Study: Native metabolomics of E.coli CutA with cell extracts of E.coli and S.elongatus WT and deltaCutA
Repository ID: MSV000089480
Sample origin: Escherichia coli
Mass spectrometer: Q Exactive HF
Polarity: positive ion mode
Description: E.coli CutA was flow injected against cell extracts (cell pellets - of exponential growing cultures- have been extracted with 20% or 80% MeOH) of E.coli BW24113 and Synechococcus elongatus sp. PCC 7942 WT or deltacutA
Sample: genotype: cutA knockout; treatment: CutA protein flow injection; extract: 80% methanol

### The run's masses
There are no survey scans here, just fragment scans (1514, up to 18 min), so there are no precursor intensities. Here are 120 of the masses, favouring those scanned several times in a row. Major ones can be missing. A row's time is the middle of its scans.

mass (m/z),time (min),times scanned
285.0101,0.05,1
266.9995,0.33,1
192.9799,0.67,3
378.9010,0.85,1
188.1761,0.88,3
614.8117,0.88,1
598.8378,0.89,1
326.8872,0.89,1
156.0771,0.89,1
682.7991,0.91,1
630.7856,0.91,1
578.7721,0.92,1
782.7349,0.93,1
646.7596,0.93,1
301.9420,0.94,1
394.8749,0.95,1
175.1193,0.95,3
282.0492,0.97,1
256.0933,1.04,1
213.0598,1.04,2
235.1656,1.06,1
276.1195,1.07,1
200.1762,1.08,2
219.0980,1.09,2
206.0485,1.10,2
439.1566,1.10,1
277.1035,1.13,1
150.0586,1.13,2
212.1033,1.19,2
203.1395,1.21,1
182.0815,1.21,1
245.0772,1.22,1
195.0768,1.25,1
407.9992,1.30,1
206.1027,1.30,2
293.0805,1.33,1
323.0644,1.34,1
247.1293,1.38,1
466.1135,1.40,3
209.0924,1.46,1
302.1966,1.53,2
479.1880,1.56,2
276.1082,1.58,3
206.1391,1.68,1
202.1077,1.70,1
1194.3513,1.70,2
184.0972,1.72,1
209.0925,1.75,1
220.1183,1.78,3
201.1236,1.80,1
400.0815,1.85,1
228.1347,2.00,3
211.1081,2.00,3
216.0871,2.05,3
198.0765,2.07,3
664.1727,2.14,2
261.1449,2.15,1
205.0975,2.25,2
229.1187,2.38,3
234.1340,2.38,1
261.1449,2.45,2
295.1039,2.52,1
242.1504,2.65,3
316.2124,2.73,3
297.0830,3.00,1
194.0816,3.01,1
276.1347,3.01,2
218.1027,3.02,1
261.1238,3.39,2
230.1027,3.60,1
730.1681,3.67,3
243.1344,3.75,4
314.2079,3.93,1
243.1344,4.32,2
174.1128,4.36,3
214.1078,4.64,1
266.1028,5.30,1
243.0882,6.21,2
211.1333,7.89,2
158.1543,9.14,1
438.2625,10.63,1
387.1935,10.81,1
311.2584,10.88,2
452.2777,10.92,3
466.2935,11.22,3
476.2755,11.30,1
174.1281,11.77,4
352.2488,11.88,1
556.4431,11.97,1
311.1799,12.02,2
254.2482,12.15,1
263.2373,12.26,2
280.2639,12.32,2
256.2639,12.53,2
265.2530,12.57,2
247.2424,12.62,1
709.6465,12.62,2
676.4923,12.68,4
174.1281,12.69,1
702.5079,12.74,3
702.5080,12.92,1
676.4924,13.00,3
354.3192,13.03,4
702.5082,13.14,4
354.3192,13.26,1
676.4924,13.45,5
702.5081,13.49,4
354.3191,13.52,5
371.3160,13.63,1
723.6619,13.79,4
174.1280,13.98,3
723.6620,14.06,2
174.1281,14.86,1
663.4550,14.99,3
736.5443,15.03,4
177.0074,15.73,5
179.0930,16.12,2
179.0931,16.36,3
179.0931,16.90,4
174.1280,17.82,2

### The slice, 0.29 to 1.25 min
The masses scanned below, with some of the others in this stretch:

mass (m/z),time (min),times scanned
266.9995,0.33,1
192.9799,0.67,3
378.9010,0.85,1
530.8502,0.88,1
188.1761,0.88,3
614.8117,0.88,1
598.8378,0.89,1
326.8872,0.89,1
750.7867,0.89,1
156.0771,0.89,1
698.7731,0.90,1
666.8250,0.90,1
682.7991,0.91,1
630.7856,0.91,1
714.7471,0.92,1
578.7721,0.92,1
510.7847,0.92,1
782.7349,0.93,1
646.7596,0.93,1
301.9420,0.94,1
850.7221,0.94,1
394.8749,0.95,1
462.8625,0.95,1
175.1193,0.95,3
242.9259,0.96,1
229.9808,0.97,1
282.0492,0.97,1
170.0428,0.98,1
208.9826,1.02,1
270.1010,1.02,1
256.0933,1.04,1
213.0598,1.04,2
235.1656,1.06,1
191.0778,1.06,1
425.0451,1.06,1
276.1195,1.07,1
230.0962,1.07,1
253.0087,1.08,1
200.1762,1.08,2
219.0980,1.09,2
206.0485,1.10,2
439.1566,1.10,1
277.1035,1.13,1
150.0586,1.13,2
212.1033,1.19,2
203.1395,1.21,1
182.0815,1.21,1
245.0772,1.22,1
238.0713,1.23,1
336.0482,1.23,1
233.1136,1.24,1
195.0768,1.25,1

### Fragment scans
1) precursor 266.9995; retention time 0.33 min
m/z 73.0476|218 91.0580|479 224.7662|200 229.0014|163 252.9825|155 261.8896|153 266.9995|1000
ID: Likely metal adduct ion.

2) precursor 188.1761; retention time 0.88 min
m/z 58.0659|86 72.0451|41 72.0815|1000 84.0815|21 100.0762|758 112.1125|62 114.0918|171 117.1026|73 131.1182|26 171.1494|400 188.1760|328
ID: Level 2: N1-Acetylspermidine | C9H21N3O | [M+H]+ | CC(=O)NCCCNCCCCN.
Peaks:
188.1760: precursor
171.1494: C9H19N2O+ (NH3 lost)
131.1182: C6H15N2O+ (*CNCCCNC(C)=O)
117.1026: C5H13N2O+ (*NCCCNC(C)=O)
114.0918: C6H12NO+ (C3H10N2 lost)
112.1125: C7H14N+ (C2H8N2O lost)
100.0762: C5H10NO+ (*CCCNC(C)=O)
84.0815: C5H10N+
72.0815: C4H10N+ (*CCCCN)
72.0451: C3H6NO+
58.0659: C3H8N+

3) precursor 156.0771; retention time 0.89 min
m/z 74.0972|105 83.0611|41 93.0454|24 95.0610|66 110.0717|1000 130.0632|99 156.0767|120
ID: Putatively histidine (C6H9N3O2, [M+H]+): NC(Cc1cnc[nH]1)C(=O)O. Compound class: Carboxylic acids and derivatives.
Peaks:
156.0767: precursor
110.0717: C5H8N3+ histidine immonium
95.0610: C5H7N2+ (CH3NO2 lost)
93.0454: C5H5N2+ (CH5NO2 lost)
83.0611: C4H7N2+ (*Cc1cnc[nH]1)

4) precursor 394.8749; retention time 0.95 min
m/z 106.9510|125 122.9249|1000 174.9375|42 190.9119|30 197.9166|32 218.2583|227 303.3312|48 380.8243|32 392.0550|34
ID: Likely inorganic or metal-containing ion.

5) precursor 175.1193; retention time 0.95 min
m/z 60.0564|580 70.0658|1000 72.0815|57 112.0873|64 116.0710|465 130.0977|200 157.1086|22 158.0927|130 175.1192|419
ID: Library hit: Arginine; C6H14N4O2; [M+H]+; N=C(N)NCCCC(N)C(=O)O. Compound class: Organic acids and derivatives > Carboxylic acids and derivatives.
Peaks:
175.1192: precursor
158.0927: C6H12N3O2+ (NH3 lost)
157.1086: C6H13N4O+ (H2O lost)
130.0977: C5H12N3O+ (CH3NO lost)
116.0710: C5H10NO2+ (*CCCC(N)C(=O)O)
112.0873: C5H10N3+ (CH5NO2 lost)
72.0815: C4H10N+
70.0658: C4H8N+

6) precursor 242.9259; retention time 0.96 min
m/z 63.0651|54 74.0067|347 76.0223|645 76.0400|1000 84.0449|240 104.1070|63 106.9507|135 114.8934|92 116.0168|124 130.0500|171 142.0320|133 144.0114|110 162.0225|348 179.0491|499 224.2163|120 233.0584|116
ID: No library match. No confident formula.

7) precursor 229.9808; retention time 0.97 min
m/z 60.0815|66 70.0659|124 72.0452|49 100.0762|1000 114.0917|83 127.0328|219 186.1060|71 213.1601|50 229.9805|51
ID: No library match. No confident formula.

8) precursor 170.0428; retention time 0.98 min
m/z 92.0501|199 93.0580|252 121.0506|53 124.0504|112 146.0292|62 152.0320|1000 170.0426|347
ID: C5H9NO4, seen as [M+Na]+; assigned to glutamic acid, NC(CCC(=O)O)C(=O)O. Likely class: Carboxylic acids and derivatives.
Structure candidates for C5H9NO4 [M+Na]+, most likely first:
0.90 glutamic acid, NC(CCC(=O)O)C(=O)O
0.10 something else
Peaks:
170.0426: precursor
152.0320: C5H7NNaO3+ (H2O lost)
121.0506: C4H9O4+ (CNNa lost)

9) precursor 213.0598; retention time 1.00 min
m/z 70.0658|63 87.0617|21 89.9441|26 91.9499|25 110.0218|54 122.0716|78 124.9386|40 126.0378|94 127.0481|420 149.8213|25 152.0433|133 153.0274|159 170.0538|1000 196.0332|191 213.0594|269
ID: Ion C5H10N4NaO4+, likely [M+Na]+ of C5H10N4O4; structure open. Likely class: Carboxylic acids and derivatives.
Structure candidates for C5H10N4O4 [M+Na]+, most likely first:
0.15 2,3-bis(carbamoylamino)propanoic acid, NC(=O)NCC(NC(N)=O)C(=O)O (in silico)
0.07 NC(=O)N(CC(N)C(=O)O)C(N)=O (in silico)
0.78 something else
Peaks:
213.0594: precursor
196.0332: C5H7N3NaO4+ (NH3 lost)
170.0538: C4H9N3NaO3+ (HNCO lost)
153.0274: C4H6N2NaO3+ (CH4N2O lost)
152.0433: C4H7N3NaO2+ (CH3NO2 lost)
127.0481: C3H8N2NaO2+ (C2H2N2O2 lost)
110.0218: C3H5NNaO2+
70.0658: C4H8N+

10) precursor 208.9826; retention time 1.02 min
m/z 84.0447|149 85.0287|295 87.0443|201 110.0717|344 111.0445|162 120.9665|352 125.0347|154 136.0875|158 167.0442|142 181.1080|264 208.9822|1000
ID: Ion formula C3H7NaO7P+; adduct and structure open. This scan alone may not settle the call.

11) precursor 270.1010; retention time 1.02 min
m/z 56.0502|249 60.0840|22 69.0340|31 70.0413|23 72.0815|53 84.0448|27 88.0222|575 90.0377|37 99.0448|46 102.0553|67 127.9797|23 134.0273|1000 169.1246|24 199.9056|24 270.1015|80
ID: Ion C9H20NO6S+, likely [M+H]+ of C9H19NO6S; structure open.
Structure candidates for C9H19NO6S [M+H]+, most likely first:
0.18 NC(CCSCC(O)C(O)C(O)CO)C(=O)O (in silico)
0.82 something else
Peaks:
270.1015: precursor
134.0273: C4H8NO2S+
102.0553: C4H8NO2+
99.0448: C5H7O2+
88.0222: C3H6NS+
72.0815: C4H10N+
56.0502: C3H6N+

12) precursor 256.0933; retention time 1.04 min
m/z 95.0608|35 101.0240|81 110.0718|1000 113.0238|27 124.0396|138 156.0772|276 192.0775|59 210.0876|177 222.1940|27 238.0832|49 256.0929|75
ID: Ion C10H14N3O5+, likely [M+H]+ of C10H13N3O5; structure open. Likely class: Carboxylic acids and derivatives.
Structure candidates for C10H13N3O5 [M+H]+, most likely first:
0.10 O=C(O)CCC(=O)NC(Cc1cnc[nH]1)C(=O)O (in silico)
0.90 something else
Peaks:
256.0929: precursor
238.0832: C10H12N3O4+ (H2O lost)
210.0876: C9H12N3O3+ (CH2O2 lost)
192.0775: C9H10N3O2+ (CH2O2 + H2O lost)
156.0772: C6H10N3O2+
124.0396: C6H6NO2+
110.0718: C5H8N3+
101.0240: C4H5O3+

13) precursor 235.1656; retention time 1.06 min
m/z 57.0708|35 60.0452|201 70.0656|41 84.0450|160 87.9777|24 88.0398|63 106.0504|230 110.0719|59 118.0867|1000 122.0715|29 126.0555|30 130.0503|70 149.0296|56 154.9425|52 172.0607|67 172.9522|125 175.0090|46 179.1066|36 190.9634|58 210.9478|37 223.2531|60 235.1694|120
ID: Ion formula C10H23N2O4+; adduct and structure open.
Peaks:
118.0867: C5H12NO2+
106.0504: C3H8NO3+
88.0398: C3H6NO2+
84.0450: C4H6NO+
70.0656: C4H8N+
60.0452: C2H6NO+

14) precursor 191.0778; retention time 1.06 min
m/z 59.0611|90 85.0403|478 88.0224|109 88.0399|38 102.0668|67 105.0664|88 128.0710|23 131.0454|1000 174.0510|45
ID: Comes out with scan 9, and together they fit one molecule, C5H10N4O4, as [M+Na]+ there and [M+H]+ here. So this ion is probably C5H11N4O4+.
Structure candidates for C5H10N4O4 [M+H]+, most likely first:
0.11 2,3-bis(carbamoylamino)propanoic acid, NC(=O)NCC(NC(N)=O)C(=O)O (in silico)
0.09 NC(=O)NC(=O)NCC(N)C(=O)O (in silico)
0.80 something else
Peaks:
174.0510: C5H8N3O4+ (NH3 lost)
131.0454: C4H7N2O3+ (CH4N2O lost)
105.0664: C3H9N2O2+ (C2H2N2O2 lost)
102.0668: C3H8N3O+ (C2H3NO3 lost)
85.0403: C3H5N2O+
59.0611: C2H7N2+

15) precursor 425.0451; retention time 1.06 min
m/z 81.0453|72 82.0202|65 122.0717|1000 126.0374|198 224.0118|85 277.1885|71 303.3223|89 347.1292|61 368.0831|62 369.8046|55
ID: Ion formula C12H19N4O7P2S+; adduct and structure open. Likely class: Diazines.
Peaks:
126.0374: C6H8NS+
122.0717: C6H8N3+
81.0453: C4H5N2+

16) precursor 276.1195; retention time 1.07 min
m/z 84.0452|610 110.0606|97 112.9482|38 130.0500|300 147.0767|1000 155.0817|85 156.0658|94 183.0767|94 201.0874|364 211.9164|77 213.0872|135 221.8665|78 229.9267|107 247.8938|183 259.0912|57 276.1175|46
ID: Ion formula C10H18N3O6+; adduct and structure open. Likely class: Carboxylic acids and derivatives.
Peaks:
276.1175: precursor
213.0872: C9H13N2O4+ (CH5NO2 lost)
201.0874: C8H13N2O4+ (C2H5NO2 lost)
183.0767: C8H11N2O3+ (C2H7NO3 lost)
156.0658: C7H10NO3+
155.0817: C7H11N2O2+
147.0767: C5H11N2O3+
130.0500: C5H8NO3+
110.0606: C6H8NO+
84.0452: C4H6NO+

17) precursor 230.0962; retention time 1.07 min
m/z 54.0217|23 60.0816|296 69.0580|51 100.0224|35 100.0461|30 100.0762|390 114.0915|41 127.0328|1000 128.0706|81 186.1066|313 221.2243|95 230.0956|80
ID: Ion formula C9H16N3O2S+; adduct and structure open.
Peaks:
230.0956: precursor
186.1066: C8H16N3S+ (CO2 lost)
128.0706: C6H10NO2+
127.0328: C5H7N2S+
114.0915: C6H12NO+
100.0762: C5H10NO+
60.0816: C3H10N+

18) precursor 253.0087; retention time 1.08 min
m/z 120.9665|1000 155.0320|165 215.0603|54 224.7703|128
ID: Best ion formula, uncertain: C5H11NaO8P+. Some main peaks are unassigned, so the spectrum may be mixed.

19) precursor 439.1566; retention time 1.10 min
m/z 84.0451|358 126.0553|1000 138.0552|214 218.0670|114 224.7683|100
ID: Ion C16H27N2O12+, likely [M+H]+ of C16H26N2O12; structure open. Likely class: Organooxygen compounds.
Peaks:
218.0670: C8H12NO6+
138.0552: C7H8NO2+
126.0553: C6H8NO2+
84.0451: C4H6NO+

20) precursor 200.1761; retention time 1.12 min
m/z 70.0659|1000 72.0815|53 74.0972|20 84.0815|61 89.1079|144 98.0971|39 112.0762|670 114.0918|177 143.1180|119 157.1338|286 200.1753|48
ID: Ion C10H22N3O+, likely [M+H]+ of C10H21N3O; structure open.
Peaks:
200.1753: precursor
157.1338: C8H17N2O+ (C2H5N lost)
143.1180: C7H15N2O+ (C3H7N lost)
114.0918: C6H12NO+ (C4H10N2 lost)
112.0762: C6H10NO+ (C4H12N2 lost)
89.1079: C4H13N2+
84.0815: C5H10N+
72.0815: C4H10N+
70.0659: C4H8N+

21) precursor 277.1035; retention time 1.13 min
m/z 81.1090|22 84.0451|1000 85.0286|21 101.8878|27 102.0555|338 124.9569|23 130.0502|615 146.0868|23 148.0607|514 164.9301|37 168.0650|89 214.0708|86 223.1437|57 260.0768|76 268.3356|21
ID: Neutral formula C10H16N2O7 ([M+H]+); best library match .gamma.-Glutamyl-L-glutamic Acid, SMILES NC(CCC(=O)NC(CCC(=O)O)C(=O)O)C(=O)O.
Peaks:
260.0768: C10H14NO7+ (NH3 lost)
214.0708: C9H12NO5+ (CH5NO2 lost)
148.0607: C5H10NO4+ (*NC(CCC(=O)O)C(=O)O)
130.0502: C5H8NO3+ (*C(=O)CCC(N)C(=O)O)
102.0555: C4H8NO2+ (*CCC(N)C(=O)O)
85.0286: C4H5O2+
84.0451: C4H6NO+

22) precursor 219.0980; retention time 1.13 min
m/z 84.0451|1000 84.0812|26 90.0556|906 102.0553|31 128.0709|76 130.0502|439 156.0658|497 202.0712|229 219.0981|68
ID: Gamma-Glutamylalanine, C8H14N2O5, [M+H]+, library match (level 2). SMILES CC(NC(=O)CCC(N)C(=O)O)C(=O)O.
Peaks:
219.0981: precursor
202.0712: C8H12NO5+ (NH3 lost)
156.0658: C7H10NO3+ (CH5NO2 lost)
130.0502: C5H8NO3+ (C3H7NO2 lost)
128.0709: C6H10NO2+ (C2H5NO3 lost)
102.0553: C4H8NO2+ (*CCC(N)C(=O)O)
90.0556: C3H8NO2+
84.0451: C4H6NO+

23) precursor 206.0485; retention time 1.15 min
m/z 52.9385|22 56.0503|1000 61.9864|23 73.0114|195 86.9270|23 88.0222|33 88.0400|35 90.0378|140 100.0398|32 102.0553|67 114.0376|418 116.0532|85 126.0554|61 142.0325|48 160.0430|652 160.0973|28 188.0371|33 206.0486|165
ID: Ion C7H12NO4S+, likely [M+H]+ of C7H11NO4S; structure open.
Structure candidates for C7H11NO4S [M+H]+, most likely first:
0.16 CC1(C(=O)O)NC(C(=O)O)CCS1 (in silico)
0.16 1,4-thiazepane-3,5-dicarboxylic acid, O=C(O)C1CCSCC(C(=O)O)N1
0.04 2-ethyl-1,3-thiazolidine-2,4-dicarboxylic acid, CCC1(C(=O)O)NC(C(=O)O)CS1
0.64 something else
Peaks:
206.0486: precursor
160.0430: C6H10NO2S+ (CH2O2 lost)
142.0325: C6H8NOS+ (CH2O2 + H2O lost)
126.0554: C6H8NO2+ (CH4O2S lost)
116.0532: C5H10NS+ (C2H2O4 lost)
114.0376: C5H8NS+ (C2H4O4 lost)
102.0553: C4H8NO2+
90.0378: C3H8NS+
73.0114: C3H5S+
56.0503: C3H6N+

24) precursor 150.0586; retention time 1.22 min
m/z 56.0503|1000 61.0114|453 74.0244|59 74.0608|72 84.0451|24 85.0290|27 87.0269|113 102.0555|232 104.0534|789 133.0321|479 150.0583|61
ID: [M+H]+, C5H11NO2S, CSCCC(N)C(=O)O, Methionine [level 2]. Compound class: Organic acids and derivatives / Carboxylic acids and derivatives.
Peaks:
150.0583: precursor
133.0321: C5H9O2S+ (NH3 lost)
104.0534: C4H10NS+ (CH2O2 lost)
102.0555: C4H8NO2+ (CH4S lost)
87.0269: C4H7S+ (CH5NO2 lost)
85.0290: C4H5O2+
84.0451: C4H6NO+
74.0608: C3H8NO+ (C2H4OS lost)
74.0244: C2H4NO2+ (C3H8S lost)
61.0114: C2H5S+ (C3H7NO2 lost)
56.0503: C3H6N+ (C2H6O2S lost)

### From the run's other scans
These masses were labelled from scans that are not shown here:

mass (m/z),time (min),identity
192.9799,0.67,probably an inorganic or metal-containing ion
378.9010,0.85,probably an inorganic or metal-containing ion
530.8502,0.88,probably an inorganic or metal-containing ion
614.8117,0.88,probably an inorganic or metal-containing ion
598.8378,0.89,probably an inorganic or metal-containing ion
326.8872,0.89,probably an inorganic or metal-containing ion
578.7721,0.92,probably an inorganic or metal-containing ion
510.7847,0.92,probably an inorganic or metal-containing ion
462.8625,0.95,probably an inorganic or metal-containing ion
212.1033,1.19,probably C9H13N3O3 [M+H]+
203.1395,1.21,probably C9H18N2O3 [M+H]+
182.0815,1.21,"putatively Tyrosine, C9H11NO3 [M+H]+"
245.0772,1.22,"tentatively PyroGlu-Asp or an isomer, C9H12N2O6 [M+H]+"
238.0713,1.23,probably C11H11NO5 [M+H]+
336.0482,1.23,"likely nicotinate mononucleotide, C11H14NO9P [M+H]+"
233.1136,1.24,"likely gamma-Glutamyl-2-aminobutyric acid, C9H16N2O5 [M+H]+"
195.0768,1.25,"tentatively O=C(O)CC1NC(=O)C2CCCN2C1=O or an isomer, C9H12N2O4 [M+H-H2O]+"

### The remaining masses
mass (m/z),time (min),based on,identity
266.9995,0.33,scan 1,probably a metal adduct ion
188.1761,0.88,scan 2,"putatively N1-Acetylspermidine, C9H21N3O [M+H]+"
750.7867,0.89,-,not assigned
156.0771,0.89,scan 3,"putatively histidine, C6H9N3O2 [M+H]+"
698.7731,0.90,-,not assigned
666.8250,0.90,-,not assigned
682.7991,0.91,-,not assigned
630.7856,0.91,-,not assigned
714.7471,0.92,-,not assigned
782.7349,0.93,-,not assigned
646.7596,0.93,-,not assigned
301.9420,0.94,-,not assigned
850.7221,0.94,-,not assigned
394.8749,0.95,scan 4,probably an inorganic or metal-containing ion
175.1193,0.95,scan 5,"putatively Arginine, C6H14N4O2 [M+H]+"
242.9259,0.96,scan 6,not assigned
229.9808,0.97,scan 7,not assigned
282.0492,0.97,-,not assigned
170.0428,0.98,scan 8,"glutamic acid, C5H9NO4 [M+Na]+"
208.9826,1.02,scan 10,probably C3H7NaO7P+
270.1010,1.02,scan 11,probably C9H19NO6S [M+H]+
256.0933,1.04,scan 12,probably C10H13N3O5 [M+H]+
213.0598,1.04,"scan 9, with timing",probably [M+Na]+ of the molecule that gives 191.0778 (C5H10N4O4)
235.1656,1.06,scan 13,C10H23N2O4+
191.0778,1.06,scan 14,probably C5H10N4O4 [M+H]+
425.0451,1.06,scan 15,C12H19N4O7P2S+
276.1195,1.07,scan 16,C10H18N3O6+
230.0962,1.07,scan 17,C9H16N3O2S+
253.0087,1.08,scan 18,tentatively C5H11NaO8P+ (the spectrum may be mixed)
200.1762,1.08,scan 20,probably C10H21N3O [M+H]+
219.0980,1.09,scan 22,"putatively Gamma-Glutamylalanine, C8H14N2O5 [M+H]+"
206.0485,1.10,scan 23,probably C7H11NO4S [M+H]+
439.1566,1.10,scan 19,probably C16H26N2O12 [M+H]+
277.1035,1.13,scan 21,"putatively .gamma.-Glutamyl-L-glutamic Acid, C10H16N2O7 [M+H]+"
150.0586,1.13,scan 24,"putatively Methionine, C5H11NO2S [M+H]+"

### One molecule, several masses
- At 1.06 min, 2 masses probably come from one molecule, C5H10N4O4: 191.0778 [M+H]+ and 213.0598 [M+Na]+.